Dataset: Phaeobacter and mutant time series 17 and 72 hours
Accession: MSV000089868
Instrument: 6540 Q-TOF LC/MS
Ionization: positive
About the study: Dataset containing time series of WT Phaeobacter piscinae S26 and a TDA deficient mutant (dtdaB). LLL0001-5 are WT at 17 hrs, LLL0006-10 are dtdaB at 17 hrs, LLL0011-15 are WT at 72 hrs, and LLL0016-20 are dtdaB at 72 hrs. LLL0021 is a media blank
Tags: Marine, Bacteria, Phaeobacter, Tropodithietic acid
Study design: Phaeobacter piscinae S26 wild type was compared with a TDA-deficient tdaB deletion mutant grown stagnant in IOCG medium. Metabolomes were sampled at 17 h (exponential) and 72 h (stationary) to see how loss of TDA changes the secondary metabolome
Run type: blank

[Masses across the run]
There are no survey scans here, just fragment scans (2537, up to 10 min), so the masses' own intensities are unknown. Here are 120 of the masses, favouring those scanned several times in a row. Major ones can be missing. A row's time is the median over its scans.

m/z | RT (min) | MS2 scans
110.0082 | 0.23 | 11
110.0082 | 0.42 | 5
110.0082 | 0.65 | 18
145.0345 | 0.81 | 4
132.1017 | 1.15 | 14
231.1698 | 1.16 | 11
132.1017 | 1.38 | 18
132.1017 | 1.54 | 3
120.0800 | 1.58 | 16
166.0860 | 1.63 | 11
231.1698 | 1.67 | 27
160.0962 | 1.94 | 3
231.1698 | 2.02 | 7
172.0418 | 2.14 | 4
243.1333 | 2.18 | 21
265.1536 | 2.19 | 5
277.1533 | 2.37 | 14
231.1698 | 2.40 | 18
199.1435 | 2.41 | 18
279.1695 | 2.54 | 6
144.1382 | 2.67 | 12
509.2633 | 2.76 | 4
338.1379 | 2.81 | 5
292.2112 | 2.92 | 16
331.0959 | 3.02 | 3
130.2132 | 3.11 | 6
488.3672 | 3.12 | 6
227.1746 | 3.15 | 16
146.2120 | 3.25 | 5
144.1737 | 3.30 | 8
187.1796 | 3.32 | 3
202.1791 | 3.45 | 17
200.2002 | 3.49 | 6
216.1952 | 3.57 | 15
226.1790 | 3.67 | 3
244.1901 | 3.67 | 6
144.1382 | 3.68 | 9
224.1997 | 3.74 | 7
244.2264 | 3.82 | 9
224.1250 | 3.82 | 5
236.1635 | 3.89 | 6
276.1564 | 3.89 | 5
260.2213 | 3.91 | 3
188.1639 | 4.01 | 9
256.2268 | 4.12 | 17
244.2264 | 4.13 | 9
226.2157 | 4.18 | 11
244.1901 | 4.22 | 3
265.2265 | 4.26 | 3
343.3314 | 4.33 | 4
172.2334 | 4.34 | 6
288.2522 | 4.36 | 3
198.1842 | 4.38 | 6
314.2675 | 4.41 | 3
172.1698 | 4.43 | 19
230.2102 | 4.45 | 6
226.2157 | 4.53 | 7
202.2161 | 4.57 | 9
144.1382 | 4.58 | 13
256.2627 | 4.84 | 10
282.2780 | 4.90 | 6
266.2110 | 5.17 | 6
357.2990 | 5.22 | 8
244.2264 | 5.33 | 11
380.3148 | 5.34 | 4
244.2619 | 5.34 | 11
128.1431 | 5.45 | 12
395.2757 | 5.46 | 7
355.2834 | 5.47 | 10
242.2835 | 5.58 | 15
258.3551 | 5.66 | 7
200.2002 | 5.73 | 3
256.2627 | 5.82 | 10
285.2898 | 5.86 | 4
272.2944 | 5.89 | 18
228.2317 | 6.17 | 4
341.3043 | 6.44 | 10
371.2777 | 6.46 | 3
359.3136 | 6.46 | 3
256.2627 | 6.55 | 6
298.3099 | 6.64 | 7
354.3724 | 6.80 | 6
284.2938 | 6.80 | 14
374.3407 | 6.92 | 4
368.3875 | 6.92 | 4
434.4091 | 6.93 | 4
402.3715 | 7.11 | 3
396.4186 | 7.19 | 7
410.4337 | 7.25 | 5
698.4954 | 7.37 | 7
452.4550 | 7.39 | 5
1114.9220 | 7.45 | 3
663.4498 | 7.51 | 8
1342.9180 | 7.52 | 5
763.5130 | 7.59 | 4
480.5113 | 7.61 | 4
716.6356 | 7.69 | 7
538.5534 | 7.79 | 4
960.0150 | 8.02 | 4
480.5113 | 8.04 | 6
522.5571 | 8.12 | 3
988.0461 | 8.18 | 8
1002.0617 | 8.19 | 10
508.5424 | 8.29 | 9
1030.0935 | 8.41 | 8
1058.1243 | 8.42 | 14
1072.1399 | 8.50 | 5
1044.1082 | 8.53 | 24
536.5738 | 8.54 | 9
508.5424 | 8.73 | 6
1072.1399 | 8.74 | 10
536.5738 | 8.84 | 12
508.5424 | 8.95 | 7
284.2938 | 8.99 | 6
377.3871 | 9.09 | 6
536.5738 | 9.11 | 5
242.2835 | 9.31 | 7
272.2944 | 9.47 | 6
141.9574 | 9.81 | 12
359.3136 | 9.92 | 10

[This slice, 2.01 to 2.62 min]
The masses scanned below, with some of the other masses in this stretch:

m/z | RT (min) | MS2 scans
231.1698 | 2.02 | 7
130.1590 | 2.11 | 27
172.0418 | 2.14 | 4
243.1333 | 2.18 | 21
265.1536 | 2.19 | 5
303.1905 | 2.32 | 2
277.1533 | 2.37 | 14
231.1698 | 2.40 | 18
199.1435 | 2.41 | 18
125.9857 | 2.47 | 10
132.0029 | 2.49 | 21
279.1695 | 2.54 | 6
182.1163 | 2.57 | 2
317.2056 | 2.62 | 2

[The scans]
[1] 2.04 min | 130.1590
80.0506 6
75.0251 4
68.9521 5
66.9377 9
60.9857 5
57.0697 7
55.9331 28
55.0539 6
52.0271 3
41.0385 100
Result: The ion is C8H20N+. Likely class: Organonitrogen compounds.
Peak assignments: 41.0385 C3H5+ | 55.0539 C4H7+ | 57.0697 C4H9+ (loss of C4H11N)

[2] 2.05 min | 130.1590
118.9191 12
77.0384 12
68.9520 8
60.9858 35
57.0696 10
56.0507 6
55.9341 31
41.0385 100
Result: The ion is C8H20N+. Likely class: Organonitrogen compounds.
Peak assignments: 41.0385 C3H5+ | 57.0696 C4H9+ (loss of C4H11N)

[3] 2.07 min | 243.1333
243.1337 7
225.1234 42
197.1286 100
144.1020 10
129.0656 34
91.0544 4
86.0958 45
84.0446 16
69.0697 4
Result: Ion C11H19N2O4+, likely [M+H]+ of C11H18N2O4; structure open. Likely class: Carboxylic acids and derivatives.
Peak assignments: 84.0446 C4H6NO+ | 86.0958 C5H12N+ | 91.0544 C7H7+ | 129.0656 C5H9N2O2+ | 144.1020 C7H14NO2+ (loss of C4H5NO2) | 197.1286 C10H17N2O2+ (loss of CH2O2) | 225.1234 C11H17N2O3+ (loss of H2O) | 243.1337 C11H19N2O4+ precursor
Candidates for C11H18N2O4 [M+H]+, with the chance of each: 0.07 3-(5-butan-2-yl-3,6-dioxopiperazin-2-yl)propanoic acid, CCC(C)C1NC(=O)C(CCC(=O)O)NC1=O | 0.06 PyroglutamylIsoleucine, CCC(C)C(NC(=O)C1CCC(=O)N1)C(=O)O | 0.05 Pyroglutamylleucine, CC(C)CC(NC(=O)C1CCC(=O)N1)C(=O)O | 0.82 something else

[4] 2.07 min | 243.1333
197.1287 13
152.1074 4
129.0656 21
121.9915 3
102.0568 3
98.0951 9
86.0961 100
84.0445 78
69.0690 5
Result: Ion C11H19N2O4+, likely [M+H]+ of C11H18N2O4; structure open. Likely class: Carboxylic acids and derivatives.
Peak assignments: 69.0690 C5H9+ | 84.0445 C4H6NO+ | 86.0961 C5H12N+ | 129.0656 C5H9N2O2+ | 197.1287 C10H17N2O2+ (loss of CH2O2)
Candidates for C11H18N2O4 [M+H]+, with the chance of each: 0.07 3-(5-butan-2-yl-3,6-dioxopiperazin-2-yl)propanoic acid, CCC(C)C1NC(=O)C(CCC(=O)O)NC1=O | 0.06 PyroglutamylIsoleucine, CCC(C)C(NC(=O)C1CCC(=O)N1)C(=O)O | 0.05 Pyroglutamylleucine, CC(C)CC(NC(=O)C1CCC(=O)N1)C(=O)O | 0.82 something else

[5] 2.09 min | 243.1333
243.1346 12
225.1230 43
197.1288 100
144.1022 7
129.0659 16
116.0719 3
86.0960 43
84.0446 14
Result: Ion C11H19N2O4+, likely [M+H]+ of C11H18N2O4; structure open. Likely class: Carboxylic acids and derivatives.
Peak assignments: 84.0446 C4H6NO+ | 86.0960 C5H12N+ | 129.0659 C5H9N2O2+ | 144.1022 C7H14NO2+ (loss of C4H5NO2) | 197.1288 C10H17N2O2+ (loss of CH2O2) | 225.1230 C11H17N2O3+ (loss of H2O) | 243.1346 C11H19N2O4+ precursor
Candidates for C11H18N2O4 [M+H]+, with the chance of each: 0.07 3-(5-butan-2-yl-3,6-dioxopiperazin-2-yl)propanoic acid, CCC(C)C1NC(=O)C(CCC(=O)O)NC1=O | 0.06 PyroglutamylIsoleucine, CCC(C)C(NC(=O)C1CCC(=O)N1)C(=O)O | 0.05 Pyroglutamylleucine, CC(C)CC(NC(=O)C1CCC(=O)N1)C(=O)O | 0.82 something else

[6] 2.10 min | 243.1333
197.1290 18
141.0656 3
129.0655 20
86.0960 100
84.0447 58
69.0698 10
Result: Ion C11H19N2O4+, likely [M+H]+ of C11H18N2O4; structure open. Likely class: Carboxylic acids and derivatives.
Peak assignments: 69.0698 C5H9+ | 84.0447 C4H6NO+ | 86.0960 C5H12N+ | 129.0655 C5H9N2O2+ | 197.1290 C10H17N2O2+ (loss of CH2O2)
Candidates for C11H18N2O4 [M+H]+, with the chance of each: 0.07 3-(5-butan-2-yl-3,6-dioxopiperazin-2-yl)propanoic acid, CCC(C)C1NC(=O)C(CCC(=O)O)NC1=O | 0.06 PyroglutamylIsoleucine, CCC(C)C(NC(=O)C1CCC(=O)N1)C(=O)O | 0.05 Pyroglutamylleucine, CC(C)CC(NC(=O)C1CCC(=O)N1)C(=O)O | 0.82 something else

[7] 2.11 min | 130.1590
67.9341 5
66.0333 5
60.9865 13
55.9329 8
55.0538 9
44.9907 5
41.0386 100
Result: The ion is C8H20N+. Likely class: Organonitrogen compounds.
Peak assignments: 41.0386 C3H5+ | 55.0538 C4H7+

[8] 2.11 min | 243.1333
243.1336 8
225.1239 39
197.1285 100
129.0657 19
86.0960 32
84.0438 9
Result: Ion C11H19N2O4+, likely [M+H]+ of C11H18N2O4; structure open. Likely class: Carboxylic acids and derivatives.
Peak assignments: 84.0438 C4H6NO+ | 86.0960 C5H12N+ | 129.0657 C5H9N2O2+ | 197.1285 C10H17N2O2+ (loss of CH2O2) | 225.1239 C11H17N2O3+ (loss of H2O) | 243.1336 C11H19N2O4+ precursor
Candidates for C11H18N2O4 [M+H]+, with the chance of each: 0.07 3-(5-butan-2-yl-3,6-dioxopiperazin-2-yl)propanoic acid, CCC(C)C1NC(=O)C(CCC(=O)O)NC1=O | 0.06 PyroglutamylIsoleucine, CCC(C)C(NC(=O)C1CCC(=O)N1)C(=O)O | 0.05 Pyroglutamylleucine, CC(C)CC(NC(=O)C1CCC(=O)N1)C(=O)O | 0.82 something else

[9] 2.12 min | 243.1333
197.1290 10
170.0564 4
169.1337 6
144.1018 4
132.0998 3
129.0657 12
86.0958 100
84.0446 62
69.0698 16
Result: The ion is C11H19N2O4+. Likely class: Carboxylic acids and derivatives.
Peak assignments: 69.0698 C5H9+ | 84.0446 C4H6NO+ | 86.0958 C5H12N+ | 129.0657 C5H9N2O2+ | 144.1018 C7H14NO2+ (loss of C4H5NO2) | 169.1337 C9H17N2O+ (loss of C2H2O3) | 197.1290 C10H17N2O2+ (loss of CH2O2)

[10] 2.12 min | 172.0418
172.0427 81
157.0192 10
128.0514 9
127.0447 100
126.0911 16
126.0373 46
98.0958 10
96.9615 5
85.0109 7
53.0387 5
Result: Ion C7H10NO2S+, likely [M+H]+ of C7H9NO2S; structure open. Likely class: Azoles.
Peak assignments: 53.0387 C4H5+ | 85.0109 C4H5S+ (loss of C3H5NO2) | 126.0373 C6H8NS+ (loss of CH2O2) | 157.0192 C6H7NO2S+• | 172.0427 C7H10NO2S+ precursor

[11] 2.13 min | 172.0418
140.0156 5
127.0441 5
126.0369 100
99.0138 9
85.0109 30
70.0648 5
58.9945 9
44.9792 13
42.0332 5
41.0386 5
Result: Ion C7H10NO2S+, likely [M+H]+ of C7H9NO2S; structure open.
Peak assignments: 41.0386 C3H5+ | 42.0332 C2H4N+ | 44.9792 CHS+ | 58.9945 C2H3S+ | 70.0648 C4H8N+ | 85.0109 C4H5S+ (loss of C3H5NO2) | 126.0369 C6H8NS+ (loss of CH2O2) | 140.0156 C6H6NOS+ (loss of CH4O)
Candidates for C7H9NO2S [M+H]+, with the chance of each: 0.20 NC(Cc1cccs1)C(=O)O | 0.10 2-(2,5-Dimethyl-1,3-thiazol-4-yl)acetic acid, Cc1nc(CC(=O)O)c(C)s1 | 0.70 something else

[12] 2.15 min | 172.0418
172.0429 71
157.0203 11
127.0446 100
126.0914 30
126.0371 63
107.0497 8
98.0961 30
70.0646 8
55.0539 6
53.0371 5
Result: Ion C7H10NO2S+, likely [M+H]+ of C7H9NO2S; structure open. Likely class: Azoles.
Peak assignments: 55.0539 C4H7+ | 70.0646 C4H8N+ | 107.0497 C7H7O+ (loss of H3NOS) | 126.0371 C6H8NS+ (loss of CH2O2) | 172.0429 C7H10NO2S+ precursor

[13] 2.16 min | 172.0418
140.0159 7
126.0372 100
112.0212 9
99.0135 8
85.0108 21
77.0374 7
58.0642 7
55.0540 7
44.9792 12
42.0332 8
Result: Ion C7H10NO2S+, likely [M+H]+ of C7H9NO2S; structure open.
Peak assignments: 42.0332 C2H4N+ | 44.9792 CHS+ | 55.0540 C4H7+ | 58.0642 C3H8N+ | 77.0374 C6H5+ (loss of CH5NO2S) | 85.0108 C4H5S+ (loss of C3H5NO2) | 112.0212 C5H6NS+ (loss of C2H4O2) | 126.0372 C6H8NS+ (loss of CH2O2) | 140.0159 C6H6NOS+ (loss of CH4O)
Candidates for C7H9NO2S [M+H]+, with the chance of each: 0.20 NC(Cc1cccs1)C(=O)O | 0.10 2-(2,5-Dimethyl-1,3-thiazol-4-yl)acetic acid, Cc1nc(CC(=O)O)c(C)s1 | 0.70 something else

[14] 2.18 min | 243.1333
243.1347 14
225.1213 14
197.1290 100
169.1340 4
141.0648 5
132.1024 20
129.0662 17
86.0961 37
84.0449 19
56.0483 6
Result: Ion C11H19N2O4+, likely [M+H]+ of C11H18N2O4; structure open. Likely class: Carboxylic acids and derivatives.
Peak assignments: 56.0483 C3H6N+ | 84.0449 C4H6NO+ | 86.0961 C5H12N+ | 129.0662 C5H9N2O2+ | 132.1024 C6H14NO2+ | 141.0648 C6H9N2O2+ | 169.1340 C9H17N2O+ (loss of C2H2O3) | 197.1290 C10H17N2O2+ (loss of CH2O2) | 243.1347 C11H19N2O4+ precursor
Candidates for C11H18N2O4 [M+H]+, with the chance of each: 0.07 3-(5-butan-2-yl-3,6-dioxopiperazin-2-yl)propanoic acid, CCC(C)C1NC(=O)C(CCC(=O)O)NC1=O | 0.06 PyroglutamylIsoleucine, CCC(C)C(NC(=O)C1CCC(=O)N1)C(=O)O | 0.05 Pyroglutamylleucine, CC(C)CC(NC(=O)C1CCC(=O)N1)C(=O)O | 0.82 something else

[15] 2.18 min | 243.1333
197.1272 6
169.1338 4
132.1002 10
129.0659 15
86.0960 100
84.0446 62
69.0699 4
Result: The ion is C11H19N2O4+. Likely class: Carboxylic acids and derivatives.
Peak assignments: 84.0446 C4H6NO+ | 86.0960 C5H12N+ | 129.0659 C5H9N2O2+ | 169.1338 C9H17N2O+ (loss of C2H2O3) | 197.1272 C10H17N2O2+ (loss of CH2O2)

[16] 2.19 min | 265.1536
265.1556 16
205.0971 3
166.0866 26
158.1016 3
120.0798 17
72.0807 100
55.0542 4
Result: [M+H]+ of C14H20N2O3; probably Valylphenylalanine, CC(C)C(N)C(=O)NC(Cc1ccccc1)C(=O)O or a near isomer. Likely class: Carboxylic acids and derivatives.
Peak assignments: 72.0807 C4H10N+ | 120.0798 C8H10N+ | 166.0866 C9H12NO2+ (loss of C5H9NO) | 265.1556 C14H21N2O3+ precursor

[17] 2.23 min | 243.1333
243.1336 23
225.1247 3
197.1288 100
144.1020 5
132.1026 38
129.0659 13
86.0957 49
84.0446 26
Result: Ion C11H19N2O4+, likely [M+H]+ of C11H18N2O4; structure open. Likely class: Carboxylic acids and derivatives.
Peak assignments: 84.0446 C4H6NO+ | 86.0957 C5H12N+ | 129.0659 C5H9N2O2+ | 132.1026 C6H14NO2+ | 144.1020 C7H14NO2+ (loss of C4H5NO2) | 197.1288 C10H17N2O2+ (loss of CH2O2) | 243.1336 C11H19N2O4+ precursor
Candidates for C11H18N2O4 [M+H]+, with the chance of each: 0.07 3-(5-butan-2-yl-3,6-dioxopiperazin-2-yl)propanoic acid, CCC(C)C1NC(=O)C(CCC(=O)O)NC1=O | 0.06 PyroglutamylIsoleucine, CCC(C)C(NC(=O)C1CCC(=O)N1)C(=O)O | 0.05 Pyroglutamylleucine, CC(C)CC(NC(=O)C1CCC(=O)N1)C(=O)O | 0.82 something else

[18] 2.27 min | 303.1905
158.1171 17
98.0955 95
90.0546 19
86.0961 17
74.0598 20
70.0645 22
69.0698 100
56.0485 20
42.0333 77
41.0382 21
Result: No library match. Formula candidates: C14H27N2O5+ 0.51. The first would be C14H26N2O5 as [M+H]+. If C14H27N2O5+: peaks explained: 158.1171 C8H16NO2+, 98.0955 C6H12N+, 90.0546 C3H8NO2+, 86.0961 C5H12N+, 74.0598 C3H8NO+, 70.0645 C4H8N+, 69.0698 C5H9+, 56.0485 C3H6N+, 42.0333 C2H4N+, 41.0382 C3H5+.

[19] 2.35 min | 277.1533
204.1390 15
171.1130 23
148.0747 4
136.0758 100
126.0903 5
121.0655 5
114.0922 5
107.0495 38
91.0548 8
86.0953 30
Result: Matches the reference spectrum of Cyclo(Tyr-Leu). Formula C15H20N2O3, ion [M+H]+, structure CC(C)CC1NC(=O)C(Cc2ccc(O)cc2)NC1=O. Stereochemistry is not determined. (Organic acids and derivatives / Carboxylic acids and derivatives).
Peak assignments: 86.0953 C5H12N+ | 91.0548 C7H7+ | 107.0495 C7H7O+ | 114.0922 C6H12NO+ | 121.0655 C8H9O+ | 126.0903 C7H12NO+ | 136.0758 C8H10NO+ | 148.0747 C9H10NO+ | 171.1130 C8H15N2O2+ | 204.1390 C13H18NO+ (loss of C2H3NO2)

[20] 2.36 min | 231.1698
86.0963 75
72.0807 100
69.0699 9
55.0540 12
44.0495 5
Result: ValylIsoleucine, C11H22N2O3, [M+H]+, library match (level 2). SMILES C(=O)(NC(C(=O)O)C(C)CC)C(N)C(C)C Stereochemistry is not determined. Class: Organic acids and derivatives / Carboxylic acids and derivatives.
Peak assignments: 55.0540 C4H7+ | 72.0807 C4H10N+ | 86.0963 C5H12N+

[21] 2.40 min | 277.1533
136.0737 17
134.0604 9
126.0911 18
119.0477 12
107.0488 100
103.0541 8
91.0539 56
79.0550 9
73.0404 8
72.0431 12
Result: [M+H]+ of C15H20N2O3. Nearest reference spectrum Cyclo(Tyr-Leu), CC(C)CC1NC(=O)C(Cc2ccc(O)cc2)NC1=O; the fit is partial, so an isomer is as likely. Belongs to Organic acids and derivatives > Carboxylic acids and derivatives.
Peak assignments: 73.0404 C2H5N2O+ | 79.0550 C6H7+ | 91.0539 C7H7+ | 103.0541 C8H7+ | 107.0488 C7H7O+ | 126.0911 C7H12NO+

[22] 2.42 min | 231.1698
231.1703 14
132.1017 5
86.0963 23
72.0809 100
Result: Ion C11H23N2O3+, likely [M+H]+ of C11H22N2O3; structure open. Likely class: Carboxylic acids and derivatives.
Peak assignments: 72.0809 C4H10N+ | 86.0963 C5H12N+ | 132.1017 C6H14NO2+ (loss of C5H9NO) | 231.1703 C11H23N2O3+ precursor
Candidates for C11H22N2O3 [M+H]+, with the chance of each: 0.08 Valylleucine, CC(C)CC(NC(=O)C(N)C(C)C)C(=O)O | 0.05 ValylIsoleucine, CCC(C)C(NC(=O)C(N)C(C)C)C(=O)O | 0.87 something else

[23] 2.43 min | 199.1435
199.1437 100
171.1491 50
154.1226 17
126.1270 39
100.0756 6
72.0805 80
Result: The ion is C10H19N2O2+. Likely class: Carboxylic acids and derivatives.
Peak assignments: 72.0805 C4H10N+ | 100.0756 C5H10NO+ (loss of C5H9NO) | 126.1270 C8H16N+ (loss of C2H3NO2) | 154.1226 C9H16NO+ (loss of CH3NO) | 171.1491 C9H19N2O+ (loss of CO) | 199.1437 C10H19N2O2+ precursor

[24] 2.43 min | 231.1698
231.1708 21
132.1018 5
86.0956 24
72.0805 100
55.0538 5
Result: Ion C11H23N2O3+, likely [M+H]+ of C11H22N2O3; structure open. Likely class: Carboxylic acids and derivatives.
Peak assignments: 55.0538 C4H7+ | 72.0805 C4H10N+ | 86.0956 C5H12N+ | 132.1018 C6H14NO2+ (loss of C5H9NO) | 231.1708 C11H23N2O3+ precursor
Candidates for C11H22N2O3 [M+H]+, with the chance of each: 0.08 Valylleucine, CC(C)CC(NC(=O)C(N)C(C)C)C(=O)O | 0.05 ValylIsoleucine, CCC(C)C(NC(=O)C(N)C(C)C)C(=O)O | 0.87 something else

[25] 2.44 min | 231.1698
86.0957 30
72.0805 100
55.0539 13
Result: Ion C11H23N2O3+, likely [M+H]+ of C11H22N2O3; structure open. Likely class: Carboxylic acids and derivatives.
Peak assignments: 55.0539 C4H7+ | 72.0805 C4H10N+ | 86.0957 C5H12N+
Candidates for C11H22N2O3 [M+H]+, with the chance of each: 0.08 Valylleucine, CC(C)CC(NC(=O)C(N)C(C)C)C(=O)O | 0.05 ValylIsoleucine, CCC(C)C(NC(=O)C(N)C(C)C)C(=O)O | 0.87 something else

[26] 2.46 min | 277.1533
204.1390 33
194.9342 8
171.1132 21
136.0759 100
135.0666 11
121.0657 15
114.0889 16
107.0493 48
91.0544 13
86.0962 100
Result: Formula C15H20N2O3, ion [M+H]+. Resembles Cyclo(Tyr-Leu) (CC(C)CC1NC(=O)C(Cc2ccc(O)cc2)NC1=O) but not peak for peak; possibly an isomer. (Organic acids and derivatives / Carboxylic acids and derivatives).
Peak assignments: 86.0962 C5H12N+ | 91.0544 C7H7+ | 107.0493 C7H7O+ | 121.0657 C8H9O+ | 135.0666 C8H9NO+• | 136.0759 C8H10NO+ | 171.1132 C8H15N2O2+ | 204.1390 C13H18NO+ (loss of C2H3NO2)

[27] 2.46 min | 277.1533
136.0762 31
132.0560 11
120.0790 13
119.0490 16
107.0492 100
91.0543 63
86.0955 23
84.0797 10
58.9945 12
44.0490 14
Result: Level 3: C15H20N2O3 | [M+H]+ | Cyclo(Tyr-Leu) or isomer | CC(C)CC1NC(=O)C(Cc2ccc(O)cc2)NC1=O. Class: Organic acids and derivatives > Carboxylic acids and derivatives.
Peak assignments: 44.0490 C2H6N+ | 84.0797 C5H10N+ | 86.0955 C5H12N+ | 91.0543 C7H7+ | 107.0492 C7H7O+ | 119.0490 C8H7O+ | 136.0762 C8H10NO+

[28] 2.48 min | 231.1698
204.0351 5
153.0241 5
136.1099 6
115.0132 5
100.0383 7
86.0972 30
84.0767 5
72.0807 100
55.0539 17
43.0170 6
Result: Ion C11H23N2O3+, likely [M+H]+ of C11H22N2O3; structure open. Likely class: Carboxylic acids and derivatives.
Peak assignments: 43.0170 C2H3O+ | 55.0539 C4H7+ | 72.0807 C4H10N+ | 86.0972 C5H12N+ | 100.0383 C4H6NO2+
Candidates for C11H22N2O3 [M+H]+, with the chance of each: 0.08 Valylleucine, CC(C)CC(NC(=O)C(N)C(C)C)C(=O)O | 0.05 ValylIsoleucine, CCC(C)C(NC(=O)C(N)C(C)C)C(=O)O | 0.87 something else

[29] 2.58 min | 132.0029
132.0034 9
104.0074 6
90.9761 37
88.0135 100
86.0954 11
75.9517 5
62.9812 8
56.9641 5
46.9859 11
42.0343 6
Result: Reads as inorganic or metal-containing ion. This scan alone may not settle the call.

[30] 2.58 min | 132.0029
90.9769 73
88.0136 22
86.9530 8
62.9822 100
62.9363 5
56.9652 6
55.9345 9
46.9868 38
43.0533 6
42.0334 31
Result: Reads as inorganic or metal-containing ion.

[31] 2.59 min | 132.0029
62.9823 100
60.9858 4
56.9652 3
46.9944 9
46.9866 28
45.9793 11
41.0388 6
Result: Reads as inorganic or metal-containing ion.

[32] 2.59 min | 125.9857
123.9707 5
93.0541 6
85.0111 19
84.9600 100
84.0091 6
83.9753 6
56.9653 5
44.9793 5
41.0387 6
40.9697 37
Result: Reads as inorganic or metal-containing ion.

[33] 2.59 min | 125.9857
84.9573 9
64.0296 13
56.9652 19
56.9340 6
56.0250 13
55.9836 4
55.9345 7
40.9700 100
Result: Reads as inorganic or metal-containing ion.

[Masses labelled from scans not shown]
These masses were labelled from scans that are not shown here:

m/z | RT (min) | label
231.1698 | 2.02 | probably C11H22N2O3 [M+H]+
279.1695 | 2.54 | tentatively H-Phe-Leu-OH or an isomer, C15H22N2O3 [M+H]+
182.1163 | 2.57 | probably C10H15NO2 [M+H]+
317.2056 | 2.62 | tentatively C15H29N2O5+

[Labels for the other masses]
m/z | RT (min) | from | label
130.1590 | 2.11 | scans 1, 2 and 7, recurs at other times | C8H20N+ (perhaps background, or a peak's tail)
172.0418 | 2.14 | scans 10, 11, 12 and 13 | probably C7H9NO2S [M+H]+
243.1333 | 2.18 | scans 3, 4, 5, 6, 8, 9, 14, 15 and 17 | probably C11H18N2O4 [M+H]+
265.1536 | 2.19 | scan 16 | likely Valylphenylalanine or an isomer, C14H20N2O3 [M+H]+
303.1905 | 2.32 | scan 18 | unknown
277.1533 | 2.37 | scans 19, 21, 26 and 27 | putatively Cyclo(Tyr-Leu) or an isomer, C15H20N2O3 [M+H]+
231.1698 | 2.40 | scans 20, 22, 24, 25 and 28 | putatively ValylIsoleucine or an isomer, C11H22N2O3 [M+H]+
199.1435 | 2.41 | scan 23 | C10H19N2O2+
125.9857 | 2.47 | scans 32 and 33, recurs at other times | probably an inorganic or metal-containing ion (perhaps background, or a peak's tail)
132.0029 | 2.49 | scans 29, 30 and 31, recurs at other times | probably an inorganic or metal-containing ion (perhaps background, or a peak's tail)